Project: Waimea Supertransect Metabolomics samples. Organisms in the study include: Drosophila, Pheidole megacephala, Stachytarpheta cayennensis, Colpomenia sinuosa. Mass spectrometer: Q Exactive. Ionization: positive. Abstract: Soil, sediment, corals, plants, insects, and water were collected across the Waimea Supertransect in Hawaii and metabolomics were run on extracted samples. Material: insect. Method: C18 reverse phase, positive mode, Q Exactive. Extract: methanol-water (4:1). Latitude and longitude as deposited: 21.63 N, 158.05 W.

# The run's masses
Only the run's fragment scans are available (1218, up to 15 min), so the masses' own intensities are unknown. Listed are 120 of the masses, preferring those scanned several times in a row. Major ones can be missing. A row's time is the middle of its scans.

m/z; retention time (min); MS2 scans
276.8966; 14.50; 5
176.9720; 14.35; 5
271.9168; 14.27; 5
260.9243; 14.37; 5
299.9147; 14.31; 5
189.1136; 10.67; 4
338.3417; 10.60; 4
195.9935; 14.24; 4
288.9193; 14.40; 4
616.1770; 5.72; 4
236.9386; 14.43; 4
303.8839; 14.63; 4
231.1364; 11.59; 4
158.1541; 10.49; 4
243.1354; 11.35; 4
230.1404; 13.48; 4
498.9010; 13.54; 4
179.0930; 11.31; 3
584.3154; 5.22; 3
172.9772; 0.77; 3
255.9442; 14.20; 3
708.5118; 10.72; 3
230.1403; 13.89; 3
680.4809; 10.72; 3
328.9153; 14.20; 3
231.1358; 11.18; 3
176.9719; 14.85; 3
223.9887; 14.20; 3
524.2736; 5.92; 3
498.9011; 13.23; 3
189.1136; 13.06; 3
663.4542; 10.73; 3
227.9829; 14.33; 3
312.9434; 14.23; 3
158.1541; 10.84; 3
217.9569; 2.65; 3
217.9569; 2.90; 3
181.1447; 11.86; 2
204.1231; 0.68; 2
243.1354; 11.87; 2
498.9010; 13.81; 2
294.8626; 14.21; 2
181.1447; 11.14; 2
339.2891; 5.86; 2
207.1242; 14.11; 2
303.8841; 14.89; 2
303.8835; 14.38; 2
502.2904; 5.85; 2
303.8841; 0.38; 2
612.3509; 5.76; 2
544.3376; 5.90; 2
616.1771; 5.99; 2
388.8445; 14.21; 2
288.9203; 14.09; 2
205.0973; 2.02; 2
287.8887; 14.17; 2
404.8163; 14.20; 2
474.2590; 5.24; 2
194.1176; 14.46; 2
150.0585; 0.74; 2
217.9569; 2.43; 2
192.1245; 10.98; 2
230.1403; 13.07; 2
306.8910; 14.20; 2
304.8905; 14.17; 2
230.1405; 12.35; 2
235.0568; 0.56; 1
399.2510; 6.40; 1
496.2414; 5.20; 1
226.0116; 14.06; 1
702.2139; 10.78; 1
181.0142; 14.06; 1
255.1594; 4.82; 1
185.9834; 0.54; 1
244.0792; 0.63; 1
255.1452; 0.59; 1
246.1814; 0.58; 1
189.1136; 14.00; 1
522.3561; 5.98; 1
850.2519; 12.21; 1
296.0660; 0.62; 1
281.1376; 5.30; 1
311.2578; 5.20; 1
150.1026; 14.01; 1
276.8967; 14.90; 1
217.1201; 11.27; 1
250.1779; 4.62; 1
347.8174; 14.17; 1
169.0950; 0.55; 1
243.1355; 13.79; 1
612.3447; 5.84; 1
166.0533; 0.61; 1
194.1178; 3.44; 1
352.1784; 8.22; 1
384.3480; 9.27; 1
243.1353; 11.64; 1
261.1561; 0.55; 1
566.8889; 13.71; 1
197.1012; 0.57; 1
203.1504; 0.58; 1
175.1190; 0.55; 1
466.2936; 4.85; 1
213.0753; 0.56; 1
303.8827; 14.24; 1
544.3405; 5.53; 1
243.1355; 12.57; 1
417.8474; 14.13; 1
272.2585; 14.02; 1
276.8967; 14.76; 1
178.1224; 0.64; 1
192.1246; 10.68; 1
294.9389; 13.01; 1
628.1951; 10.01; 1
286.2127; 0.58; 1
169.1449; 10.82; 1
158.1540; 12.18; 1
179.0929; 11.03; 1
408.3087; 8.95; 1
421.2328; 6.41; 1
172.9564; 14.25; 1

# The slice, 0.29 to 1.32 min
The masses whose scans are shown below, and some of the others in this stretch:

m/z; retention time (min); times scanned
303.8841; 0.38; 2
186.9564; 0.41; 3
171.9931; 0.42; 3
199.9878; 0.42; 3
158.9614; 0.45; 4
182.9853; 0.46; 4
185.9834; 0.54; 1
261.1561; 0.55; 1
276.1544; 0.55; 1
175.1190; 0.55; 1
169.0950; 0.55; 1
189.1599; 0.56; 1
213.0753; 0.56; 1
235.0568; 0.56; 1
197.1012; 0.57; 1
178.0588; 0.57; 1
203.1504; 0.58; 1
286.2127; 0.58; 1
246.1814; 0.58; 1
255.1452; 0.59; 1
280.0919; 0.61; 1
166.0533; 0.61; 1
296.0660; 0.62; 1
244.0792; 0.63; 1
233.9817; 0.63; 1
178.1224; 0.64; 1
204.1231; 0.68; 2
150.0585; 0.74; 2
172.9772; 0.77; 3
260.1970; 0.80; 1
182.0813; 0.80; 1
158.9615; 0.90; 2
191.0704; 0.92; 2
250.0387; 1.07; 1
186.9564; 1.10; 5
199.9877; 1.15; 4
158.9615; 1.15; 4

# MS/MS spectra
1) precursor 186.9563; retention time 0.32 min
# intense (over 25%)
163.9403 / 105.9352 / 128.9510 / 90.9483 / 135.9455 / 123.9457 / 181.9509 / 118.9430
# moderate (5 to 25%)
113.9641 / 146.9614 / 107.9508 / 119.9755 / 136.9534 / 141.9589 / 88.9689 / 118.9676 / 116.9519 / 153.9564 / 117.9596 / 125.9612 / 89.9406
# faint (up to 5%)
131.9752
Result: Reads as inorganic or metal-containing ion. Estimated probability 0.80.

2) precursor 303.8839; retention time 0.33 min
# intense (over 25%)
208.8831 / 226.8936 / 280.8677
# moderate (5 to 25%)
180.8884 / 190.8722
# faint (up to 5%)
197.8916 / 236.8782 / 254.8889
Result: Reads as inorganic or metal-containing ion. Estimated probability 0.80.

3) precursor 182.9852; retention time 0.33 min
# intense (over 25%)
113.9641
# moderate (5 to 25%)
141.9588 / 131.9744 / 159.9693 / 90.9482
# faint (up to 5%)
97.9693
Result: Reads as inorganic or metal-containing ion. Estimated probability 0.80.

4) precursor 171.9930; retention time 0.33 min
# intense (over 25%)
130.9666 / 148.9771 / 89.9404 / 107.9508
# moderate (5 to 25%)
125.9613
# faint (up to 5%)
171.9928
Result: Reads as inorganic or metal-containing ion. Estimated probability 0.80.

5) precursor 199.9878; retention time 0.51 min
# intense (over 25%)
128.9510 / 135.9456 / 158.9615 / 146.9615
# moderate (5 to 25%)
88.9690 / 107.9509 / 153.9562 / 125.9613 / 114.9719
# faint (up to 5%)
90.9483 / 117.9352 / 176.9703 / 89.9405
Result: Reads as inorganic or metal-containing ion. Estimated probability 0.80.

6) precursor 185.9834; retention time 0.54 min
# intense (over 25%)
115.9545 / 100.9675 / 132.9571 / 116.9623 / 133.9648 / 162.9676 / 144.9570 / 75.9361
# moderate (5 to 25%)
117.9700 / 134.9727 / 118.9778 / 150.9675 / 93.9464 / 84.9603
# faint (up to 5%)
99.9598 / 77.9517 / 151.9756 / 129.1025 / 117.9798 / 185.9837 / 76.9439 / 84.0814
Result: Reads as inorganic or metal-containing ion. Estimated probability 0.80.

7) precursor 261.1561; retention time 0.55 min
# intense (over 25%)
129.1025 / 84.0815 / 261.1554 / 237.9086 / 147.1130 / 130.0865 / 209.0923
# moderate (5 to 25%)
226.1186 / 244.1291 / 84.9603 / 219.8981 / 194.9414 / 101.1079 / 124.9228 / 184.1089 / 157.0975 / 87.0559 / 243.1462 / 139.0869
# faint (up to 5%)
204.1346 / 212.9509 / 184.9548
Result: Tentatively Asparaginyl-Lysine, NCCCCC(NC(=O)C(N)CC(N)=O)C(=O)O or a related isomer (C10H20N4O4, [M+H]+). Estimated probability 0.62. Likely class: Carboxylic acids and derivatives.
Assigned peaks: m/z 261.1554 precursor; m/z 243.1462 C10H19N4O3+ (H2O lost); m/z 226.1186 C10H16N3O3+ (H2O + NH3 lost); m/z 204.1346 C8H18N3O3+ (C2H3NO lost); m/z 184.1089 C8H14N3O2+ (C2H7NO2 lost); m/z 157.0975 C7H13N2O2+; m/z 147.1130 C6H15N2O2+; m/z 139.0869 C7H11N2O+; m/z 130.0865 C6H12NO2+; m/z 129.1025 C6H13N2O+; m/z 101.1079 C5H13N2+; m/z 87.0559 C3H7N2O+; m/z 84.0815 C5H10N+

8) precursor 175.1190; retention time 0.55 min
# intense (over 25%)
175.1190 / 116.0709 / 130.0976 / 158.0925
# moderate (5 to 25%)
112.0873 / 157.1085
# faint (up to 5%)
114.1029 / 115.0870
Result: [M+H]+ of C6H14N4O2, probably Arginine, NC(N)=NCCCC(N)C(=O)O. Estimated probability 0.89. Likely class: Carboxylic acids and derivatives.
Assigned peaks: m/z 175.1190 precursor; m/z 158.0925 C6H12N3O2+ (NH3 lost); m/z 157.1085 C6H13N4O+ (H2O lost); m/z 130.0976 C5H12N3O+ (CH3NO lost); m/z 116.0709 C5H10NO2+ (*CCCC(N)C(=O)O); m/z 112.0873 C5H10N3+ (CH5NO2 lost)
Structure candidates for C6H14N4O2 [M+H]+, most likely first: Arginine, NC(N)=NCCCC(N)C(=O)O: 89%; other: 11%

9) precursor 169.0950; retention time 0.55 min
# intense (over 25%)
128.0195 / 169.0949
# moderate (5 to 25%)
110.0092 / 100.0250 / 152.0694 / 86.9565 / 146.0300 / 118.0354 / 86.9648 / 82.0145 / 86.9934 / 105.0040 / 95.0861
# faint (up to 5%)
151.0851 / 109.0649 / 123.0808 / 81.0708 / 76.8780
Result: Reads as magnesium adduct ion (MgC7H15NO2+). Estimated probability 0.58.

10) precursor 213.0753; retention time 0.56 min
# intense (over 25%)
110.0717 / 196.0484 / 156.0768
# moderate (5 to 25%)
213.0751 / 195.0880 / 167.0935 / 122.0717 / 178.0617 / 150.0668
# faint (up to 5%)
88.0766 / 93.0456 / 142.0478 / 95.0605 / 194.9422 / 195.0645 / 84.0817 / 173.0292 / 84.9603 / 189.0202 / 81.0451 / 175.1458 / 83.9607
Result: Comes out with scan 8, and the two masses fit one molecule, C6H14N4O2, as [M+H]+ there and [M+K]+ here. That would make the ion C6H14KN4O2+.
Assigned peaks: m/z 213.0751 precursor; m/z 196.0484 C6H11KN3O2+ (NH3 lost); m/z 156.0768 C6H10N3O2+; m/z 122.0717 C6H8N3+; m/z 110.0717 C5H8N3+; m/z 88.0766 C4H10NO+

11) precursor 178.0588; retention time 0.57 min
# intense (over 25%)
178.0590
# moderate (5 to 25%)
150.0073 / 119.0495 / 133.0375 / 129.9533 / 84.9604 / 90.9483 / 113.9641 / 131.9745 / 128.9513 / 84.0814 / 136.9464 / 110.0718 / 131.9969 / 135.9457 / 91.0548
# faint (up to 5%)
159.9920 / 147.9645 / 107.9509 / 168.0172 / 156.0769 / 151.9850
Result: Ion formula C6H9N3NaO2+; adduct and structure open.

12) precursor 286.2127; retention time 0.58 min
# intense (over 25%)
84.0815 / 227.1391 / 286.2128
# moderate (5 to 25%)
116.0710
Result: Mass differences fit C3H9N to 227.1391. Candidate ion formulas, none certain: C14H28N3O3+, score 0.80. If right, neutral C14H27N3O3, [M+H]+. If C14H28N3O3+: fragment formulas: 227.1391 C11H19N2O3+, 116.0710 C5H10NO2+, 84.0815 C5H10N+. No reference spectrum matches.

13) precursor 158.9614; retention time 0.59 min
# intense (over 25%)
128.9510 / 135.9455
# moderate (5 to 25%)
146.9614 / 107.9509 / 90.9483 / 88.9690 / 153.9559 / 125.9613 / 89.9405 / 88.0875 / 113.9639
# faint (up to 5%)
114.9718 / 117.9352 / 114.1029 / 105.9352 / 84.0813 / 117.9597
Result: Reads as salt cluster ion. Estimated probability 0.80.

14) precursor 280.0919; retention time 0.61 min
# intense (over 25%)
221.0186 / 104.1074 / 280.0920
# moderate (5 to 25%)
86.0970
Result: [M+Na]+ of C8H20NO6P: Glycero-3-phosphocholine, C[N+](C)(C)CCOP(=O)([O-])OCC(O)CO. Estimated probability 0.98. Likely class: Glycerophospholipids.
Assigned peaks: m/z 280.0920 precursor; m/z 221.0186 C5H11NaO6P+ (*CCOP(=O)([O-])OCC(O)CO); m/z 104.1074 C5H14NO+ choline; m/z 86.0970 C5H12N+
Structure candidates for C8H20NO6P [M+Na]+, most likely first: Glycero-3-phosphocholine, C[N+](C)(C)CCOP(=O)([O-])OCC(O)CO: 98%; other: 2%

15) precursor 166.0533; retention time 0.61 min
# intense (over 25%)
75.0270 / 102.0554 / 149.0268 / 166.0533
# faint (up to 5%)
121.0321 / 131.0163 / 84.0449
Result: [M+H]+ of C5H11NO3S, probably Methionine sulfoxide, C[S+]([O-])CCC(N)C(=O)O. Estimated probability 0.87. Likely class: Carboxylic acids and derivatives.
Assigned peaks: m/z 166.0533 precursor; m/z 149.0268 C5H9O3S+ (NH3 lost); m/z 121.0321 C4H9O2S+ (CH3NO lost); m/z 102.0554 C4H8NO2+ (*CCC(N)C(=O)O); m/z 75.0270 C3H7S+ (C2H5NO3 lost)
Structure candidates for C5H11NO3S [M+H]+, most likely first: Methionine sulfoxide, C[S+]([O-])CCC(N)C(=O)O: 87%; other: 13%

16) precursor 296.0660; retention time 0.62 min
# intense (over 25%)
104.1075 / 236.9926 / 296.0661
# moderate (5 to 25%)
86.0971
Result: Appears at about the same time as scan 14, and the two masses fit one molecule, C8H20NO6P, as [M+Na]+ there and [M+K]+ here. [M+K]+ of C8H20NO6P, probably Glycero-3-phosphocholine, C[N+](C)(C)CCOP(=O)([O-])OCC(O)CO. Estimated probability 0.70. Likely class: Glycerophospholipids.
Assigned peaks: m/z 296.0661 precursor; m/z 236.9926 C5H11KO6P+ (*CCOP(=O)([O-])OCC(O)CO); m/z 104.1075 C5H14NO+ choline; m/z 86.0971 C5H12N+
Structure candidates for C8H20NO6P [M+K]+, most likely first: Glycero-3-phosphocholine, C[N+](C)(C)CCOP(=O)([O-])OCC(O)CO: 70%; other: 30%

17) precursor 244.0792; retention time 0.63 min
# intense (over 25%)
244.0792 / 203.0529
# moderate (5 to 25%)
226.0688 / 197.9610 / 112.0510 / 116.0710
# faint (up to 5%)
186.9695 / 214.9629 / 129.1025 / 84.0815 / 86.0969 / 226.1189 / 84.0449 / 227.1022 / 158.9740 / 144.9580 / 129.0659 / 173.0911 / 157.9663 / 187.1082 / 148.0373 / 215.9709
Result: Likely formula C8H15NO6 ([M+Na]+, ion C8H15NNaO6+). Estimated probability 0.77.
Assigned peaks: m/z 244.0792 precursor; m/z 226.0688 C8H13NNaO5+ (H2O lost); m/z 203.0529 C6H12NaO6+ (C2H3N lost); m/z 116.0710 C5H10NO2+; m/z 86.0969 C5H12N+; m/z 84.0815 C5H10N+
Structure candidates for C8H15NO6 [M+Na]+, most likely first: N#CCC(O)C(O)C(O)C(O)C(O)CO (in silico): 14%; other: 86%

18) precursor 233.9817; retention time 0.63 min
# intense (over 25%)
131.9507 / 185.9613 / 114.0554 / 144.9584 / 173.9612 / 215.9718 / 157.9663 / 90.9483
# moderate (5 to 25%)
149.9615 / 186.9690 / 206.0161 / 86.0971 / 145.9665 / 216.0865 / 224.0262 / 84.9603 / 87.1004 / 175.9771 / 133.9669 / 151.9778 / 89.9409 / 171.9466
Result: Reads as inorganic or metal-containing ion. Estimated probability 0.80.

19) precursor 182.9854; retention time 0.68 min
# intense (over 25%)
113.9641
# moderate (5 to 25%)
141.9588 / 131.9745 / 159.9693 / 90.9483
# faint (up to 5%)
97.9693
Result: Reads as inorganic or metal-containing ion. Estimated probability 0.80.

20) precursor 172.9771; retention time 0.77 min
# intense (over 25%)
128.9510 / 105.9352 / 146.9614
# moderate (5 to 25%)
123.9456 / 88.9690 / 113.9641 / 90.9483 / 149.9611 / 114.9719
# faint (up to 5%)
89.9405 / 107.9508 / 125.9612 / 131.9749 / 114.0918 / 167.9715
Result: Reads as inorganic or metal-containing ion. Estimated probability 0.80.

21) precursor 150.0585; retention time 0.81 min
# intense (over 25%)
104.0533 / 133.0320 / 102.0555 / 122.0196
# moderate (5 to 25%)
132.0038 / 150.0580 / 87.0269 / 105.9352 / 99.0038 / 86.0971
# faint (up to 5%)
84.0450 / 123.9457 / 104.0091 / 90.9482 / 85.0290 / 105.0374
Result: [M+H]+ of C5H11NO2S, probably Methionine, CSCCC(N)C(=O)O. Estimated probability 0.89.
Assigned peaks: m/z 150.0580 precursor; m/z 133.0320 C5H9O2S+ (NH3 lost); m/z 104.0533 C4H10NS+ (CH2O2 lost); m/z 102.0555 C4H8NO2+ (CH4S lost); m/z 87.0269 C4H7S+ (CH5NO2 lost); m/z 86.0971 C5H12N+ (O2S lost)
Structure candidates for C5H11NO2S [M+H]+, most likely first: Methionine, CSCCC(N)C(=O)O: 89%; other: 11%

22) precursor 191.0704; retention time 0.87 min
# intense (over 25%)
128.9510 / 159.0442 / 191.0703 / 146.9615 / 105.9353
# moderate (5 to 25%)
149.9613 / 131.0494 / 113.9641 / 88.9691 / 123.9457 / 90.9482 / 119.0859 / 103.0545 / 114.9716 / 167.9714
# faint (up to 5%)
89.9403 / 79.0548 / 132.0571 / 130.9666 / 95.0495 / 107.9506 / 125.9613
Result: Ion formula C11H11O3+; adduct and structure open. Much of the strong signal is not assigned to this ion.

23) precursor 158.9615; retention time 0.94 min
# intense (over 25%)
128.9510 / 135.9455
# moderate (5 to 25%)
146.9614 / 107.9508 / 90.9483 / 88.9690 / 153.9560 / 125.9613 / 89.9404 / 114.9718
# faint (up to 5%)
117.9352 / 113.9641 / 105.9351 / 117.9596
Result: Reads as salt cluster ion. Estimated probability 0.80.

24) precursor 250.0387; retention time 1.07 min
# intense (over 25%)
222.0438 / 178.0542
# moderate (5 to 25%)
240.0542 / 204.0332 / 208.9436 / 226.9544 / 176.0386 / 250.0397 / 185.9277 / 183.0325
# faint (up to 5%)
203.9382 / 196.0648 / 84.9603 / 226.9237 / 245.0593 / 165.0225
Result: Reads as calcium adduct ion (CaC10H12NO4+). Estimated probability 0.76.

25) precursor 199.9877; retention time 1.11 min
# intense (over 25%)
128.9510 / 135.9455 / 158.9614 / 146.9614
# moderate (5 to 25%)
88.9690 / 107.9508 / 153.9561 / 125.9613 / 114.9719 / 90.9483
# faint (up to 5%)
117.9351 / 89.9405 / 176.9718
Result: Reads as inorganic or metal-containing ion. Estimated probability 0.80.

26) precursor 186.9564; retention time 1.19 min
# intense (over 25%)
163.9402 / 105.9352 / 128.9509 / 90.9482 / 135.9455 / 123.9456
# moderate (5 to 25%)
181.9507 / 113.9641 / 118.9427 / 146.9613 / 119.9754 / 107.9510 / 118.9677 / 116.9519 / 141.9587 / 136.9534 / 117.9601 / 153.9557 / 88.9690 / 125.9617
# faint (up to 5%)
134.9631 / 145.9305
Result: Reads as inorganic or metal-containing ion. Estimated probability 0.80.

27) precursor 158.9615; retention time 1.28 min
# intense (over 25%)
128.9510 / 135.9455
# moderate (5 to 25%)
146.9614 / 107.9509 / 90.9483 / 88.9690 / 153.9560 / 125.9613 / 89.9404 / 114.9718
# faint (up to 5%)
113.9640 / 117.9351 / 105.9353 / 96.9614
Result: Reads as salt cluster ion. Estimated probability 0.80.

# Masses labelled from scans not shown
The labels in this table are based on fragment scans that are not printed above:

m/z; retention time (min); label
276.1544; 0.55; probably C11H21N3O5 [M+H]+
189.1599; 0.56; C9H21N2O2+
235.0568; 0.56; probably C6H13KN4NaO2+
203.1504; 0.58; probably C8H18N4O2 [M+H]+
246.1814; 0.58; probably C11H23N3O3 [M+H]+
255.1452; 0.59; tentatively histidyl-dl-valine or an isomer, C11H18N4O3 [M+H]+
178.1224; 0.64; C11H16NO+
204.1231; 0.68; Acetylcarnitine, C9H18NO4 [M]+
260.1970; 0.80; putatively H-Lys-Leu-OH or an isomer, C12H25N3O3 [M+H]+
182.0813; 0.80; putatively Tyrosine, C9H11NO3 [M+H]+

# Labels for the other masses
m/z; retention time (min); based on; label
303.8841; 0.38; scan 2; probably an inorganic or metal-containing ion
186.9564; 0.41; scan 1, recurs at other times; probably an inorganic or metal-containing ion (perhaps background, or a peak's tail)
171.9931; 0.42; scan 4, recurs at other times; probably an inorganic or metal-containing ion (perhaps background, or a peak's tail)
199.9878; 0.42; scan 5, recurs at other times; probably an inorganic or metal-containing ion (perhaps background, or a peak's tail)
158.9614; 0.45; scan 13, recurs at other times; probably a salt cluster ion (perhaps background, or a peak's tail)
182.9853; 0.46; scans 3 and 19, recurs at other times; probably an inorganic or metal-containing ion (perhaps background, or a peak's tail)
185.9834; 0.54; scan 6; probably an inorganic or metal-containing ion
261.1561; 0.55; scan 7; tentatively Asparaginyl-Lysine or an isomer, C10H20N4O4 [M+H]+
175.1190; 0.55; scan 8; likely Arginine, C6H14N4O2 [M+H]+
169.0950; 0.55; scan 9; probably a magnesium adduct ion
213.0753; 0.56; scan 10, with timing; probably [M+K]+ of the molecule that gives 175.1190 (likely Arginine)
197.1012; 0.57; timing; probably [M+Na]+ of the molecule that gives 175.1190 (likely Arginine)
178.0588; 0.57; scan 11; probably C6H9N3NaO2+
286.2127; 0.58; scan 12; unlabelled
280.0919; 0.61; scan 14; Glycero-3-phosphocholine, C8H20NO6P [M+Na]+
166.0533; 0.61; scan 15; likely Methionine sulfoxide, C5H11NO3S [M+H]+
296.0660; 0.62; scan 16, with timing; probably [M+K]+ of the molecule that gives 280.0919 (Glycero-3-phosphocholine)
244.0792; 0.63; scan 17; probably C8H15NO6 [M+Na]+
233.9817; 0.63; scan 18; probably an inorganic or metal-containing ion
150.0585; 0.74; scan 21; likely Methionine, C5H11NO2S [M+H]+
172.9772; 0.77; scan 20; probably an inorganic or metal-containing ion
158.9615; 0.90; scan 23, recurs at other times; probably a salt cluster ion (perhaps background, or a peak's tail)
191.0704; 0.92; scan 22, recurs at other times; probably C11H11O3+ (the spectrum may be mixed) (perhaps background, or a peak's tail)
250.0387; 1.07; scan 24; probably a calcium adduct ion
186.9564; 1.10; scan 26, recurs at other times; probably an inorganic or metal-containing ion (perhaps background, or a peak's tail)
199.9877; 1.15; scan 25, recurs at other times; probably an inorganic or metal-containing ion (perhaps background, or a peak's tail)
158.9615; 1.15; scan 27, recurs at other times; probably a salt cluster ion (perhaps background, or a peak's tail)

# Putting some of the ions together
- At 0.55 min, 3 masses probably come from one molecule, likely Arginine (C6H14N4O2): 175.1190 [M+H]+, 197.1012 [M+Na]+ and 213.0753 [M+K]+.
- At 0.61 min, 2 masses probably come from one molecule, Glycero-3-phosphocholine (C8H20NO6P): 280.0919 [M+Na]+ and 296.0660 [M+K]+.